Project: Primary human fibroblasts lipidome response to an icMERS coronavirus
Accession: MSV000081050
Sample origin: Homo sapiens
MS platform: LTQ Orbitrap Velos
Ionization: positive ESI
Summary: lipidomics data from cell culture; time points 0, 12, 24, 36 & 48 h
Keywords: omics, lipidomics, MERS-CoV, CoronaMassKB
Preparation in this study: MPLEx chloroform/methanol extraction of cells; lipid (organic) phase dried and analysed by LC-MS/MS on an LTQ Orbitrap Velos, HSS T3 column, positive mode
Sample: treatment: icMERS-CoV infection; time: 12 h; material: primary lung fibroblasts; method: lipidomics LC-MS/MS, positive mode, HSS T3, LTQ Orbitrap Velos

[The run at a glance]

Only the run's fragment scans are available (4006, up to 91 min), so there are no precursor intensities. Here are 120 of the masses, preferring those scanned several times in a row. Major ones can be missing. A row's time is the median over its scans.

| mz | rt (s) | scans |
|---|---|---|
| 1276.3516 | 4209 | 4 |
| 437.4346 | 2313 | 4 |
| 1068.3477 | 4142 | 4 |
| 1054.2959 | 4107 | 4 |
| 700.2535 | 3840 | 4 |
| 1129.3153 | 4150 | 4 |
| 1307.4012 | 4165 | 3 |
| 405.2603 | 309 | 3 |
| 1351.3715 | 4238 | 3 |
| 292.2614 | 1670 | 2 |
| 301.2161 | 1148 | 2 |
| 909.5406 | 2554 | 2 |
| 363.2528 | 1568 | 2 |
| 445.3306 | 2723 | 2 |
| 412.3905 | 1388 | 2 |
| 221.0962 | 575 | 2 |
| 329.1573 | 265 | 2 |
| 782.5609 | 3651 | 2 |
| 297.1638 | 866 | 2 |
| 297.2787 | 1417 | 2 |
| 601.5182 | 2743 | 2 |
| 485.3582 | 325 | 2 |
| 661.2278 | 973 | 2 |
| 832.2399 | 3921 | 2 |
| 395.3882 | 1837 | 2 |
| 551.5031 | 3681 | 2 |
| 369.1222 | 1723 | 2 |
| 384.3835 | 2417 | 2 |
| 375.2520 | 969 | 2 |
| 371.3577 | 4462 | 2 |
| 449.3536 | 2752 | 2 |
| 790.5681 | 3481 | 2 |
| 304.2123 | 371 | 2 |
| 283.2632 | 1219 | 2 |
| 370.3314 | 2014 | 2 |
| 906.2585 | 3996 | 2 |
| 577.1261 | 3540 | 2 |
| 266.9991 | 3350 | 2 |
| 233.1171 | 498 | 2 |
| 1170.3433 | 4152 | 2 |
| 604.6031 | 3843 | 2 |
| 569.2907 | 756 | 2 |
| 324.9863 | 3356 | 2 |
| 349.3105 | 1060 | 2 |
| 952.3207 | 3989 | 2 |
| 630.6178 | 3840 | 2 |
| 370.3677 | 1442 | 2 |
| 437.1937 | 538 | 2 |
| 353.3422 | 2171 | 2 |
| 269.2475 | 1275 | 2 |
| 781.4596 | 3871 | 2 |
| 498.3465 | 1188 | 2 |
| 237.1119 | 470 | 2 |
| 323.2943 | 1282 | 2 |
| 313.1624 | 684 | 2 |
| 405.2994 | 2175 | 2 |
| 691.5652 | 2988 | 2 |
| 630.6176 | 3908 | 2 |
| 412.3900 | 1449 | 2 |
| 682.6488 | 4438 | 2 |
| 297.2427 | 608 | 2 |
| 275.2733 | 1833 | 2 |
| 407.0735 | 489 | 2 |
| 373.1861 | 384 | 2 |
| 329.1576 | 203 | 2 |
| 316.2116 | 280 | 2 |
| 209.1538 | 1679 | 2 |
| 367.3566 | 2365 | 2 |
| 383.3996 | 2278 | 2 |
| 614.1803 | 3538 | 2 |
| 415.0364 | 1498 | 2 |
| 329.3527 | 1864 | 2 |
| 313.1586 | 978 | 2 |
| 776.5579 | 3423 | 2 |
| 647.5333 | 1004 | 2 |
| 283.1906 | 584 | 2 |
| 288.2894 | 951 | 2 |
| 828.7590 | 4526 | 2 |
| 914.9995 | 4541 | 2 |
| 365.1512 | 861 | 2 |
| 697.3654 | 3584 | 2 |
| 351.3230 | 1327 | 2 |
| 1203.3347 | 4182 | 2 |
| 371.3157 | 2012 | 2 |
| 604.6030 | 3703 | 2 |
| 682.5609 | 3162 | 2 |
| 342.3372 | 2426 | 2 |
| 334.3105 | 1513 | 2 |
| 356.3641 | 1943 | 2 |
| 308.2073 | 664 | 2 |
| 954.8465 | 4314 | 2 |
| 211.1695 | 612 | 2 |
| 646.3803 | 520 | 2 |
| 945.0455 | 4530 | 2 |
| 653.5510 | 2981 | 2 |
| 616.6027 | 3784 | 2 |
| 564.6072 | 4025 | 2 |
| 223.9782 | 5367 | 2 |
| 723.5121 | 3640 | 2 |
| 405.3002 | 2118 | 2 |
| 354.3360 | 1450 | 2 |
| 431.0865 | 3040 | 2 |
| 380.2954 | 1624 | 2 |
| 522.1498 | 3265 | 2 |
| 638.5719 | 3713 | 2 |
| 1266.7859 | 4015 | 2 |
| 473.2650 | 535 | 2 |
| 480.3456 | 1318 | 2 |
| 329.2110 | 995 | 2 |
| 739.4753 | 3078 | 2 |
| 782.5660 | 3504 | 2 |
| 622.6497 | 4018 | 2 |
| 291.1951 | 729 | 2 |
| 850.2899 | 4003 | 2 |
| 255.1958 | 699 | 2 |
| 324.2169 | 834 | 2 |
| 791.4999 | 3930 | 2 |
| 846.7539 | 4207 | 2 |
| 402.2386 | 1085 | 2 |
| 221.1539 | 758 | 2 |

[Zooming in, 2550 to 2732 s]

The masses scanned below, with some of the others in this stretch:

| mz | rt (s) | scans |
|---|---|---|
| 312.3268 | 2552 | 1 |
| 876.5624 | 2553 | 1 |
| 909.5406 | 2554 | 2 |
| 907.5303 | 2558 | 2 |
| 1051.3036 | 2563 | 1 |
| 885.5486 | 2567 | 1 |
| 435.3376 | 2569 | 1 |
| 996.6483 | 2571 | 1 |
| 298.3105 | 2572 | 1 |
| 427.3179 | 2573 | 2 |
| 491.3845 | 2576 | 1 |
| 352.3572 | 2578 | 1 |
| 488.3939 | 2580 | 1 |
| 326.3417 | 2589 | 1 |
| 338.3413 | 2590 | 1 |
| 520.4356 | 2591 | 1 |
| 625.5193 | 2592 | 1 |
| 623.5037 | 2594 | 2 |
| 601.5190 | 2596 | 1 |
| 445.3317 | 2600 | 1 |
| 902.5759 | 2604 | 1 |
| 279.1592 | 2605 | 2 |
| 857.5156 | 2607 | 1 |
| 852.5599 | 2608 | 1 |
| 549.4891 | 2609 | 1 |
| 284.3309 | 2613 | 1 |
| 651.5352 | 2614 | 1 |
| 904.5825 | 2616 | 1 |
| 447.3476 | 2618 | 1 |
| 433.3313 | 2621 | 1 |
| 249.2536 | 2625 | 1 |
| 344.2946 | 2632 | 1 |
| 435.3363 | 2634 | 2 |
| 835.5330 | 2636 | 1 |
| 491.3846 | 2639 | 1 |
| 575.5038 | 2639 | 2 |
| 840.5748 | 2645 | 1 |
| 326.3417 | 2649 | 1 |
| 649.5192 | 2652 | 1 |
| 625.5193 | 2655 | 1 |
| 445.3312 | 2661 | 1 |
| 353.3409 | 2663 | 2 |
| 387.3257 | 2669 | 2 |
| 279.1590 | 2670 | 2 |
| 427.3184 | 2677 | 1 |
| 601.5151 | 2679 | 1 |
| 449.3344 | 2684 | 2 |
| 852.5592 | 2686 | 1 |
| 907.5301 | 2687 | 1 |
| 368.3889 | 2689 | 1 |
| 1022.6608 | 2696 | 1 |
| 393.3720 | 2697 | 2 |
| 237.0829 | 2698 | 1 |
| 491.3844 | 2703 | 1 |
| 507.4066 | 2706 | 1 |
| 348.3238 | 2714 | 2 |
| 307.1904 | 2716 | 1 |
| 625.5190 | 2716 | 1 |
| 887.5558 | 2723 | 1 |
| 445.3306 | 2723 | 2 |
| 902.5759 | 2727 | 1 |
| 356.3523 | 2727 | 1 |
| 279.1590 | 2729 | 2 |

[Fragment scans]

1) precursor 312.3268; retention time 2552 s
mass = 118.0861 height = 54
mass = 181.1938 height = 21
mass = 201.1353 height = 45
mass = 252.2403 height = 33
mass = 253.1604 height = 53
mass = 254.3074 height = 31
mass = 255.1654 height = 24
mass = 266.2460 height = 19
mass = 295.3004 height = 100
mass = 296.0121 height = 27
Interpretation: Ion formula probably C20H42NO+. This scan alone may not settle the call.

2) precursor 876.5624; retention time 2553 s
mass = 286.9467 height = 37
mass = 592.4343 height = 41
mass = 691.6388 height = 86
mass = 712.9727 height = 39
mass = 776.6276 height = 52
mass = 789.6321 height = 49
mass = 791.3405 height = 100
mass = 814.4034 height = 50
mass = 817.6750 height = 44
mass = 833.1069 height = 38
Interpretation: Ion formula probably C45H83NO13P+. This ion alone may not settle the call. Much of the strong signal is not assigned to this ion.

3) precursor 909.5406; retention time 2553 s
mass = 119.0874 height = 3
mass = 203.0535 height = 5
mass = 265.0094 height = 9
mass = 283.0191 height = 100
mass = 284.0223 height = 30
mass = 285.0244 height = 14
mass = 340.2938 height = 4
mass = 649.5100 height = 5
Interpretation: Ion formula probably C47H81NaO13P+. What was isolated is the M+2 isotope of that ion. Estimated probability 0.50.

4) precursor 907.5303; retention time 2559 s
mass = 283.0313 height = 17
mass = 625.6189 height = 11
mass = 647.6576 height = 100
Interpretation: Ion formula C47H81NaO13P+; adduct and structure open. This scan alone may not settle the call. Much of the strong signal is not assigned to this ion.

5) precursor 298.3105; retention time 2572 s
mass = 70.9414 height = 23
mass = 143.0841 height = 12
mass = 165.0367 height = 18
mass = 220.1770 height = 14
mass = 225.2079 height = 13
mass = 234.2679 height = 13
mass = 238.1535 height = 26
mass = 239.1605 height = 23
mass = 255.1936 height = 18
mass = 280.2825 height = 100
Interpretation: Ion formula C19H40NO+; adduct and structure open.

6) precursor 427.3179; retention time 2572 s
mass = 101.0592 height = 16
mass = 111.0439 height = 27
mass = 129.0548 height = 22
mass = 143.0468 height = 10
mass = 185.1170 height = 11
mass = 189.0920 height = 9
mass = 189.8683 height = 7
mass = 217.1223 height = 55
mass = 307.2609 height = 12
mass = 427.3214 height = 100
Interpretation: Low-mass fragments fit 129.0548 C6H9O3+, 111.0439 C6H7O2+. No confident formula. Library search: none.

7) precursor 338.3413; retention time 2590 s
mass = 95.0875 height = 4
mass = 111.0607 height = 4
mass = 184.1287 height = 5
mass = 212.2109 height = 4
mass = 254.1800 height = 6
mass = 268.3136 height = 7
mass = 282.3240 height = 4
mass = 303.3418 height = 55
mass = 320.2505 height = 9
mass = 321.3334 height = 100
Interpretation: Ion formula C22H44NO+; adduct and structure open. This scan alone may not settle the call. Much of the strong signal is not assigned to this ion.

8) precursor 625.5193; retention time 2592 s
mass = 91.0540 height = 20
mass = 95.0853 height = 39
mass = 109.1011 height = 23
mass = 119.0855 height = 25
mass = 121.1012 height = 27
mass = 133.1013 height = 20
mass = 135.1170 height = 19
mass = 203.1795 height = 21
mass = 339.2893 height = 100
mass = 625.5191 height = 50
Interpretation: C41H69O4+; most likely C41H70O5 as [M+H-H2O]+. No structure assigned. Estimated probability 0.98.
Peak formulas, by exact mass: 91.0540 = C7H7+ | 95.0853 = C7H11+ | 109.1011 = C8H13+ | 119.0855 = C9H11+ | 121.1012 = C9H13+ | 133.1013 = C10H13+ | 135.1170 = C10H15+ | 203.1795 = C15H23+ | 339.2893 = C21H39O3+ | 625.5191 = precursor

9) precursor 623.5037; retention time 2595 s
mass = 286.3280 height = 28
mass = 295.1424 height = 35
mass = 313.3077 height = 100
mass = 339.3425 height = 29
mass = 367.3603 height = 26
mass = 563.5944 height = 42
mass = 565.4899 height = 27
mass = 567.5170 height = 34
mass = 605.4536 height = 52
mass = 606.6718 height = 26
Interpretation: Ion formula C41H67O4+; adduct and structure open. This scan alone may not settle the call. Much of the strong signal is not assigned to this ion.

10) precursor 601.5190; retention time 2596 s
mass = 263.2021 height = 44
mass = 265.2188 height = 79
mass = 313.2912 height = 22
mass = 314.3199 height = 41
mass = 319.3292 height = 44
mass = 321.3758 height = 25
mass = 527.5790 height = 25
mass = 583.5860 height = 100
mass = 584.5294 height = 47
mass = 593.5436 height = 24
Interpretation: Ion formula probably C39H69O4+. This scan alone may not settle the call. Much of the strong signal is not assigned to this ion.

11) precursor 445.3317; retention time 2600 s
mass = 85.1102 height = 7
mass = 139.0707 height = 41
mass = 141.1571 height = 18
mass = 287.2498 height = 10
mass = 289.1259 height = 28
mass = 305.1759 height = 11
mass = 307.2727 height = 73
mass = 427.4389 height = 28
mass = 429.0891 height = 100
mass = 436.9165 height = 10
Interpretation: Ion formula probably C28H45O4+. This scan alone may not settle the call. Much of the strong signal is not assigned to this ion.

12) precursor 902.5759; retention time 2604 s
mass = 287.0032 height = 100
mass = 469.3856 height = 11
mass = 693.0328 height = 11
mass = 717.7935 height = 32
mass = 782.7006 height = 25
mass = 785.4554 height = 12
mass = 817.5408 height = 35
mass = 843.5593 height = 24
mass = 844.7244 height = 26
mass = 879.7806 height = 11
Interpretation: Ion formula probably C47H85NO13P+. This ion alone may not settle the call.

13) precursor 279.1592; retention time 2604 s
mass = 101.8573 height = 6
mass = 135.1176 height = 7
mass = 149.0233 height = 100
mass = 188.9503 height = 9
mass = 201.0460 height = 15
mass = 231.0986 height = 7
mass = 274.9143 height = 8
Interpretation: C16H23O4+; most likely C16H22O4 as [M+H]+. No structure assigned. Estimated probability 0.97.
Peak formulas, by exact mass: 135.1176 = C10H15+ (C6H8O4 lost) | 149.0233 = C8H5O3+ (C8H18O lost)

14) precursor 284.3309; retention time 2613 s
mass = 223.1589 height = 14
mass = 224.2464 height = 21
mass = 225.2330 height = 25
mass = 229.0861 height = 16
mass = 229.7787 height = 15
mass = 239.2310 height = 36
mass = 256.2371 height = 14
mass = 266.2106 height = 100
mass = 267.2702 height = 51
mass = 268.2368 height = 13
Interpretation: Ion formula probably C19H42N+. Much of the strong signal is not assigned to this ion.

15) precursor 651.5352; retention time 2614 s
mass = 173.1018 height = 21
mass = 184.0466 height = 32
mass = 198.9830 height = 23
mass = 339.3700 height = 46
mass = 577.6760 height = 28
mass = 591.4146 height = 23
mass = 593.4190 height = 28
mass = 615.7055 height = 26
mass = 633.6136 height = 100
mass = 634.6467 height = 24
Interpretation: Ion formula probably C43H71O4+. This scan alone may not settle the call. Much of the strong signal is not assigned to this ion.

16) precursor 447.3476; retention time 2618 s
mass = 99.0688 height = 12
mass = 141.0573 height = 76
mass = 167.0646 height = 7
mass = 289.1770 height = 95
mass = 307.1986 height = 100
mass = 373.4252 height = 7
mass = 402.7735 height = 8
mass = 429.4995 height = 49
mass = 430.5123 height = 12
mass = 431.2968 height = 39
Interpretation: Ion formula probably C28H47O4+. This scan alone may not settle the call. Much of the strong signal is not assigned to this ion.

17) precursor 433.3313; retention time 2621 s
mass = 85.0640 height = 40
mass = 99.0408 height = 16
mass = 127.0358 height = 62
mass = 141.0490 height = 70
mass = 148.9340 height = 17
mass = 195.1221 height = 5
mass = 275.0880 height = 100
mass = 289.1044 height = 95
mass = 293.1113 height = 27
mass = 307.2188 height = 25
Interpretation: Ion formula probably C27H45O4+. This scan alone may not settle the call. Much of the strong signal is not assigned to this ion.

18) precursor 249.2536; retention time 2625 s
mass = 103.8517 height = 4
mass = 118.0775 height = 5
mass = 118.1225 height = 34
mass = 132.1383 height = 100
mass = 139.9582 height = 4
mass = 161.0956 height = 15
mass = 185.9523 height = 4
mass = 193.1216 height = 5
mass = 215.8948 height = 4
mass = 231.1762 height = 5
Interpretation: Low-mass fragments fit 132.1383 C7H18NO+, 118.1225 C6H16NO+. No confident formula. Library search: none.

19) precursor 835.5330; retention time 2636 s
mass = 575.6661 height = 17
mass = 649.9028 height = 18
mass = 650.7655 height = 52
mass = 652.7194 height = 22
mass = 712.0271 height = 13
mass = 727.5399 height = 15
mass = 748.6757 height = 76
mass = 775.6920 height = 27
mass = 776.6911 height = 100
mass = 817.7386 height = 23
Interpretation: Ion formula probably C43H80O13P+. This ion alone may not settle the call. Much of the strong signal is not assigned to this ion.

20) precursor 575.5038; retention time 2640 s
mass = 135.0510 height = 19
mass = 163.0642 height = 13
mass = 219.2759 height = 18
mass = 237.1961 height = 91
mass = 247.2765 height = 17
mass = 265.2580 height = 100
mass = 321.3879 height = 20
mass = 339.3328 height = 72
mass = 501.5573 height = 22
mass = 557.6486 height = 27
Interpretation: Ion formula probably C37H67O4+. Much of the strong signal is not assigned to this ion.

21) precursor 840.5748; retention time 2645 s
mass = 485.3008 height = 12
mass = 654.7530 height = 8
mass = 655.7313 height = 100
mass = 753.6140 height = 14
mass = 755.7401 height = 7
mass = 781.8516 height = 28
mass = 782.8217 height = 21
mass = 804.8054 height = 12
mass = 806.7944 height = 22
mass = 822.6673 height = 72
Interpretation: Ion formula probably C46H83NO10P+. Much of the strong signal is not assigned to this ion.

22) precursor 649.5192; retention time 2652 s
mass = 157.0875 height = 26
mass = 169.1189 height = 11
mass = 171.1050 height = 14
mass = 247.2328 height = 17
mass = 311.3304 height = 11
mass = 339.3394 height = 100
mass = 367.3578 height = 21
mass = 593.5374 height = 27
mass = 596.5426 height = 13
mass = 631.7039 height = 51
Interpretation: Ion formula probably C43H69O4+. Much of the strong signal is not assigned to this ion.

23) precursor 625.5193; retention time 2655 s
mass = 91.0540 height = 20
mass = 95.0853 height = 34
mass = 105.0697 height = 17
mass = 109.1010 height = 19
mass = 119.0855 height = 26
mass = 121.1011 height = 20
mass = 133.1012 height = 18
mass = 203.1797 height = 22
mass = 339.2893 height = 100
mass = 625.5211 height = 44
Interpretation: C41H69O4+; most likely C41H70O5 as [M+H-H2O]+. No structure assigned. Estimated probability 0.98. Likely class: Glycerolipids.
Peak formulas, by exact mass: 91.0540 = C7H7+ | 95.0853 = C7H11+ | 105.0697 = C8H9+ | 109.1010 = C8H13+ | 119.0855 = C9H11+ | 121.1011 = C9H13+ | 133.1012 = C10H13+ | 203.1797 = C15H23+ | 339.2893 = C21H39O3+ | 625.5211 = precursor

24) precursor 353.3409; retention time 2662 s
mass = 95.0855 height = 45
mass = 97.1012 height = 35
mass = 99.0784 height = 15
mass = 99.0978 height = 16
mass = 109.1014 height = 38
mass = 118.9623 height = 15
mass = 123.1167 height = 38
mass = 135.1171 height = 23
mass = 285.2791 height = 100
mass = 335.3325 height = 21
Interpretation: C23H45O2+; most likely C23H44O2 as [M+H]+. No structure assigned. Estimated probability 0.85.
Peak formulas, by exact mass: 95.0855 = C7H11+ | 97.1012 = C7H13+ | 109.1014 = C8H13+ | 123.1167 = C9H15+ | 135.1171 = C10H15+ | 285.2791 = C18H37O2+ (C5H8 lost)

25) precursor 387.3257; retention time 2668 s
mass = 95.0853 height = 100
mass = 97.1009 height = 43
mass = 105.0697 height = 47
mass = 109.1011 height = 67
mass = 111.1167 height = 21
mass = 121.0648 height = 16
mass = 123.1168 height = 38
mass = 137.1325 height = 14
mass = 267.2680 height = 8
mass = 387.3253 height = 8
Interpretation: Ion formula C26H43O2+; adduct and structure open. Estimated probability 0.99.
Peak formulas, by exact mass: 95.0853 = C7H11+ | 97.1009 = C7H13+ | 105.0697 = C8H9+ | 109.1011 = C8H13+ | 111.1167 = C8H15+ | 121.0648 = C8H9O+ | 123.1168 = C9H15+ | 137.1325 = C10H17+ | 267.2680 = C18H35O+ (C8H8O lost) | 387.3253 = precursor

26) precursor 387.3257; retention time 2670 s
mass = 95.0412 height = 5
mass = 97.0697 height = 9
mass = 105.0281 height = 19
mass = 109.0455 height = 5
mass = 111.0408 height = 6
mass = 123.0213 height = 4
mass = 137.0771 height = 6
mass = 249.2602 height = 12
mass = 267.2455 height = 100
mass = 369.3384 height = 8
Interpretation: Ion formula C26H43O2+; adduct and structure open. This scan alone may not settle the call. Much of the strong signal is not assigned to this ion.

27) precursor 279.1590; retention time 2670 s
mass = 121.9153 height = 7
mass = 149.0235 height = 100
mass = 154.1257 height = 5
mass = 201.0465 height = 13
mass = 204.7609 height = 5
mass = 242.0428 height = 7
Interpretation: C16H23O4+; most likely C16H22O4 as [M+H]+. No structure assigned. Estimated probability 0.96. Likely class: Benzene and substituted derivatives.
Peak formulas, by exact mass: 149.0235 = C8H5O3+ (C8H18O lost)

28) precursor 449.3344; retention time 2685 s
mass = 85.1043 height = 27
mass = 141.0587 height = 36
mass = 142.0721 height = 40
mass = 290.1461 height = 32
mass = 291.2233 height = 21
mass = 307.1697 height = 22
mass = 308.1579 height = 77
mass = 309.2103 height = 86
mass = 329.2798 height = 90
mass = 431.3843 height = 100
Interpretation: No confident formula. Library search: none.

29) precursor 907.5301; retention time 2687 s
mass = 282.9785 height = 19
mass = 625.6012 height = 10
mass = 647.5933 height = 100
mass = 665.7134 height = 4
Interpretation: Ion formula C47H81NaO13P+; adduct and structure open. This scan alone may not settle the call.

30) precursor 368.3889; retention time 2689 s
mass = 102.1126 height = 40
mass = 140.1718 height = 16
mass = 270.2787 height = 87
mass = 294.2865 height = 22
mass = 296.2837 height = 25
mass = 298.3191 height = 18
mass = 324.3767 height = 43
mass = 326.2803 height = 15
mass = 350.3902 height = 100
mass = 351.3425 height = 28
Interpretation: Ion formula probably C24H50NO+.

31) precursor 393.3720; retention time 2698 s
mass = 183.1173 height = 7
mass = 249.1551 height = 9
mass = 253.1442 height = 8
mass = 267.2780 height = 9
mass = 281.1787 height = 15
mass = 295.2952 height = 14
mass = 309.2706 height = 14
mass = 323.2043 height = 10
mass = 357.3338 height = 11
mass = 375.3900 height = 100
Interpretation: Ion formula probably C26H49O2+. This scan alone may not settle the call. Much of the strong signal is not assigned to this ion.

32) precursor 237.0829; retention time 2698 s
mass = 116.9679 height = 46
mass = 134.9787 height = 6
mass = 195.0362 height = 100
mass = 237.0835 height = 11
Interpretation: Reads as inorganic or metal-containing ion. Estimated probability 0.93.

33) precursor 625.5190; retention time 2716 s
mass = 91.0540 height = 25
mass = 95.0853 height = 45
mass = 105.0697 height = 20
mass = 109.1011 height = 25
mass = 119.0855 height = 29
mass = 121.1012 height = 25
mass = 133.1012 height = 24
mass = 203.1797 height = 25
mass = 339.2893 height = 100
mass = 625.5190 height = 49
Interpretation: C41H69O4+; most likely C41H70O5 as [M+H-H2O]+. No structure assigned. Estimated probability 0.98. Likely class: Glycerolipids.
Peak formulas, by exact mass: 91.0540 = C7H7+ | 95.0853 = C7H11+ | 105.0697 = C8H9+ | 109.1011 = C8H13+ | 119.0855 = C9H11+ | 121.1012 = C9H13+ | 133.1012 = C10H13+ | 203.1797 = C15H23+ | 339.2893 = C21H39O3+ | 625.5190 = precursor

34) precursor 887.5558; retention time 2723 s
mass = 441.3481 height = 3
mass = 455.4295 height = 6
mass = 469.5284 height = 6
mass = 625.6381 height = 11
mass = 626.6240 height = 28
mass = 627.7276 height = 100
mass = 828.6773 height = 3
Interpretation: Ion formula probably C47H82O13P+. What was isolated is the M+2 isotope of that ion.

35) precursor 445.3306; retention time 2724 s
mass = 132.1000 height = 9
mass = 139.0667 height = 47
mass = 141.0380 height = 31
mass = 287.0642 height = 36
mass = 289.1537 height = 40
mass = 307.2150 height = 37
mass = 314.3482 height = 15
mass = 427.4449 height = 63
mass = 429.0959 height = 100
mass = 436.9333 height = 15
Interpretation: No confident formula. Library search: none.

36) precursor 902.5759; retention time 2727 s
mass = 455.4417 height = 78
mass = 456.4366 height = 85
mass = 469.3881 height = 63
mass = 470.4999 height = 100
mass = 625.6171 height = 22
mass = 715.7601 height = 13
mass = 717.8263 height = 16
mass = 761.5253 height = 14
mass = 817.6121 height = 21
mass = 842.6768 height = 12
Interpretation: Ion formula probably C47H85NO13P+.

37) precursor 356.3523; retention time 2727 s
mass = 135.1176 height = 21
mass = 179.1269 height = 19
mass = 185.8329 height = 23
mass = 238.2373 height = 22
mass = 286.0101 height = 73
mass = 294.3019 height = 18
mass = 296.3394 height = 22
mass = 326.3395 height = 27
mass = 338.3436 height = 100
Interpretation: Ion formula probably C22H46NO2+.

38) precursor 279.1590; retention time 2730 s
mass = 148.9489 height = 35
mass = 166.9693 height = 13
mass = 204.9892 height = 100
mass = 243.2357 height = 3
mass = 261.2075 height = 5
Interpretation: Ion formula C16H23O4+; adduct and structure open. This scan alone may not settle the call. Much of the strong signal is not assigned to this ion.

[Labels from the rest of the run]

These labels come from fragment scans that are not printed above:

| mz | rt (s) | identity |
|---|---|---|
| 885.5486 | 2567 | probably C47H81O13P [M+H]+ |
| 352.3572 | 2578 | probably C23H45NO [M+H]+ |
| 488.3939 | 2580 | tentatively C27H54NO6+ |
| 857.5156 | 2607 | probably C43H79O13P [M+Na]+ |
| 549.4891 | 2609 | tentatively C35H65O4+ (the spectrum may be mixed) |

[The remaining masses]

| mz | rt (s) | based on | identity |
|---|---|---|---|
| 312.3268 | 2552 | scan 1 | tentatively C20H42NO+ |
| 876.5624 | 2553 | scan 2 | tentatively C45H83NO13P+ (the spectrum may be mixed) |
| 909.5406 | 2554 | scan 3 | perhaps an isotope peak of C47H81NaO13P+ |
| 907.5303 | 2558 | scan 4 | probably C47H81NaO13P+ (the spectrum may be mixed) |
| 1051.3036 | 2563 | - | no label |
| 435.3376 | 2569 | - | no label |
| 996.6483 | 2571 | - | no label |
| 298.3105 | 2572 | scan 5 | probably C19H40NO+ |
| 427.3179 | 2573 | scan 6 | no label |
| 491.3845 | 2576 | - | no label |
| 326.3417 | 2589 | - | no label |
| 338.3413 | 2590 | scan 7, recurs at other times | probably C22H44NO+ (the spectrum may be mixed) (perhaps background, or a peak's tail) |
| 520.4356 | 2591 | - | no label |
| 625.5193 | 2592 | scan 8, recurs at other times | probably C41H70O5 [M+H-H2O]+ (perhaps background, or a peak's tail) |
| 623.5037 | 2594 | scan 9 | probably C41H67O4+ (the spectrum may be mixed) |
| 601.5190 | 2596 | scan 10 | tentatively C39H69O4+ (the spectrum may be mixed) |
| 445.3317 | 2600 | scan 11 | tentatively C28H45O4+ (the spectrum may be mixed) |
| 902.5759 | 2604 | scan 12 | tentatively C47H85NO13P+ |
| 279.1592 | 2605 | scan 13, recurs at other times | probably C16H22O4 [M+H]+ (perhaps background, or a peak's tail) |
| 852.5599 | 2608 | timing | probably [M+NH4]+ of the molecule that gives 857.5156 (C43H79O13P) |
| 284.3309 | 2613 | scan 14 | tentatively C19H42N+ (the spectrum may be mixed) |
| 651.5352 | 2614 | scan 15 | tentatively C43H71O4+ (the spectrum may be mixed) |
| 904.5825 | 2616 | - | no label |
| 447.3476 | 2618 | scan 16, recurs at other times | tentatively C28H47O4+ (the spectrum may be mixed) (perhaps background, or a peak's tail) |
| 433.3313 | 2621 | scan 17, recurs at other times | tentatively C27H45O4+ (the spectrum may be mixed) (perhaps background, or a peak's tail) |
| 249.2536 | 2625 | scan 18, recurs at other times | no label (perhaps background, or a peak's tail) |
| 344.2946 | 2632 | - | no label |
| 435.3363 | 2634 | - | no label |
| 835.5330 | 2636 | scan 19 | tentatively C43H80O13P+ (the spectrum may be mixed) |
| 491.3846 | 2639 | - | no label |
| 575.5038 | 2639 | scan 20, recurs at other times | tentatively C37H67O4+ (the spectrum may be mixed) (perhaps background, or a peak's tail) |
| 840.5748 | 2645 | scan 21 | tentatively C46H83NO10P+ (the spectrum may be mixed) |
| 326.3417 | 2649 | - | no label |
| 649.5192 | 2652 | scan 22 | tentatively C43H69O4+ (the spectrum may be mixed) |
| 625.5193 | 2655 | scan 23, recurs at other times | probably C41H70O5 [M+H-H2O]+ (perhaps background, or a peak's tail) |
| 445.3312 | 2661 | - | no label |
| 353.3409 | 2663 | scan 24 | probably C23H44O2 [M+H]+ |
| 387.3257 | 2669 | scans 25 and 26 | C26H43O2+ |
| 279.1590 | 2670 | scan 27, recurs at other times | probably C16H22O4 [M+H]+ (perhaps background, or a peak's tail) |
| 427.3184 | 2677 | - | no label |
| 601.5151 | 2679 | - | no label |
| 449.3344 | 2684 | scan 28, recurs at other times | no label (perhaps background, or a peak's tail) |
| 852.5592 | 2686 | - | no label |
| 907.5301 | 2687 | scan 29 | probably C47H81NaO13P+ |
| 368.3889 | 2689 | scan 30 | tentatively C24H50NO+ |
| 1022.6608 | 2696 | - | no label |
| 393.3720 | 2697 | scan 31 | tentatively C26H49O2+ (the spectrum may be mixed) |
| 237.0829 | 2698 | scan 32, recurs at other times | probably an inorganic or metal-containing ion (perhaps background, or a peak's tail) |
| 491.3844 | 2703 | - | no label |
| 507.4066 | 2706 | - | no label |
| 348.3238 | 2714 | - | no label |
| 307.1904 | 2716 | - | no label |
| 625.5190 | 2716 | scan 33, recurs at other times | probably C41H70O5 [M+H-H2O]+ (perhaps background, or a peak's tail) |
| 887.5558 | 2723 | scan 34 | perhaps an isotope peak of C47H82O13P+ |
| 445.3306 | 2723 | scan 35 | no label |
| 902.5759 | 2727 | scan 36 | tentatively C47H85NO13P+ |
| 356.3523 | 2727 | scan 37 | tentatively C22H46NO2+ |
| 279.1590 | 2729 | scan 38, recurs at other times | probably C16H23O4+ (the spectrum may be mixed) (perhaps background, or a peak's tail) |

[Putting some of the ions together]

- At 2607 s, 2 masses probably come from one molecule, C43H79O13P: 857.5156 [M+Na]+ and 852.5599 [M+NH4]+.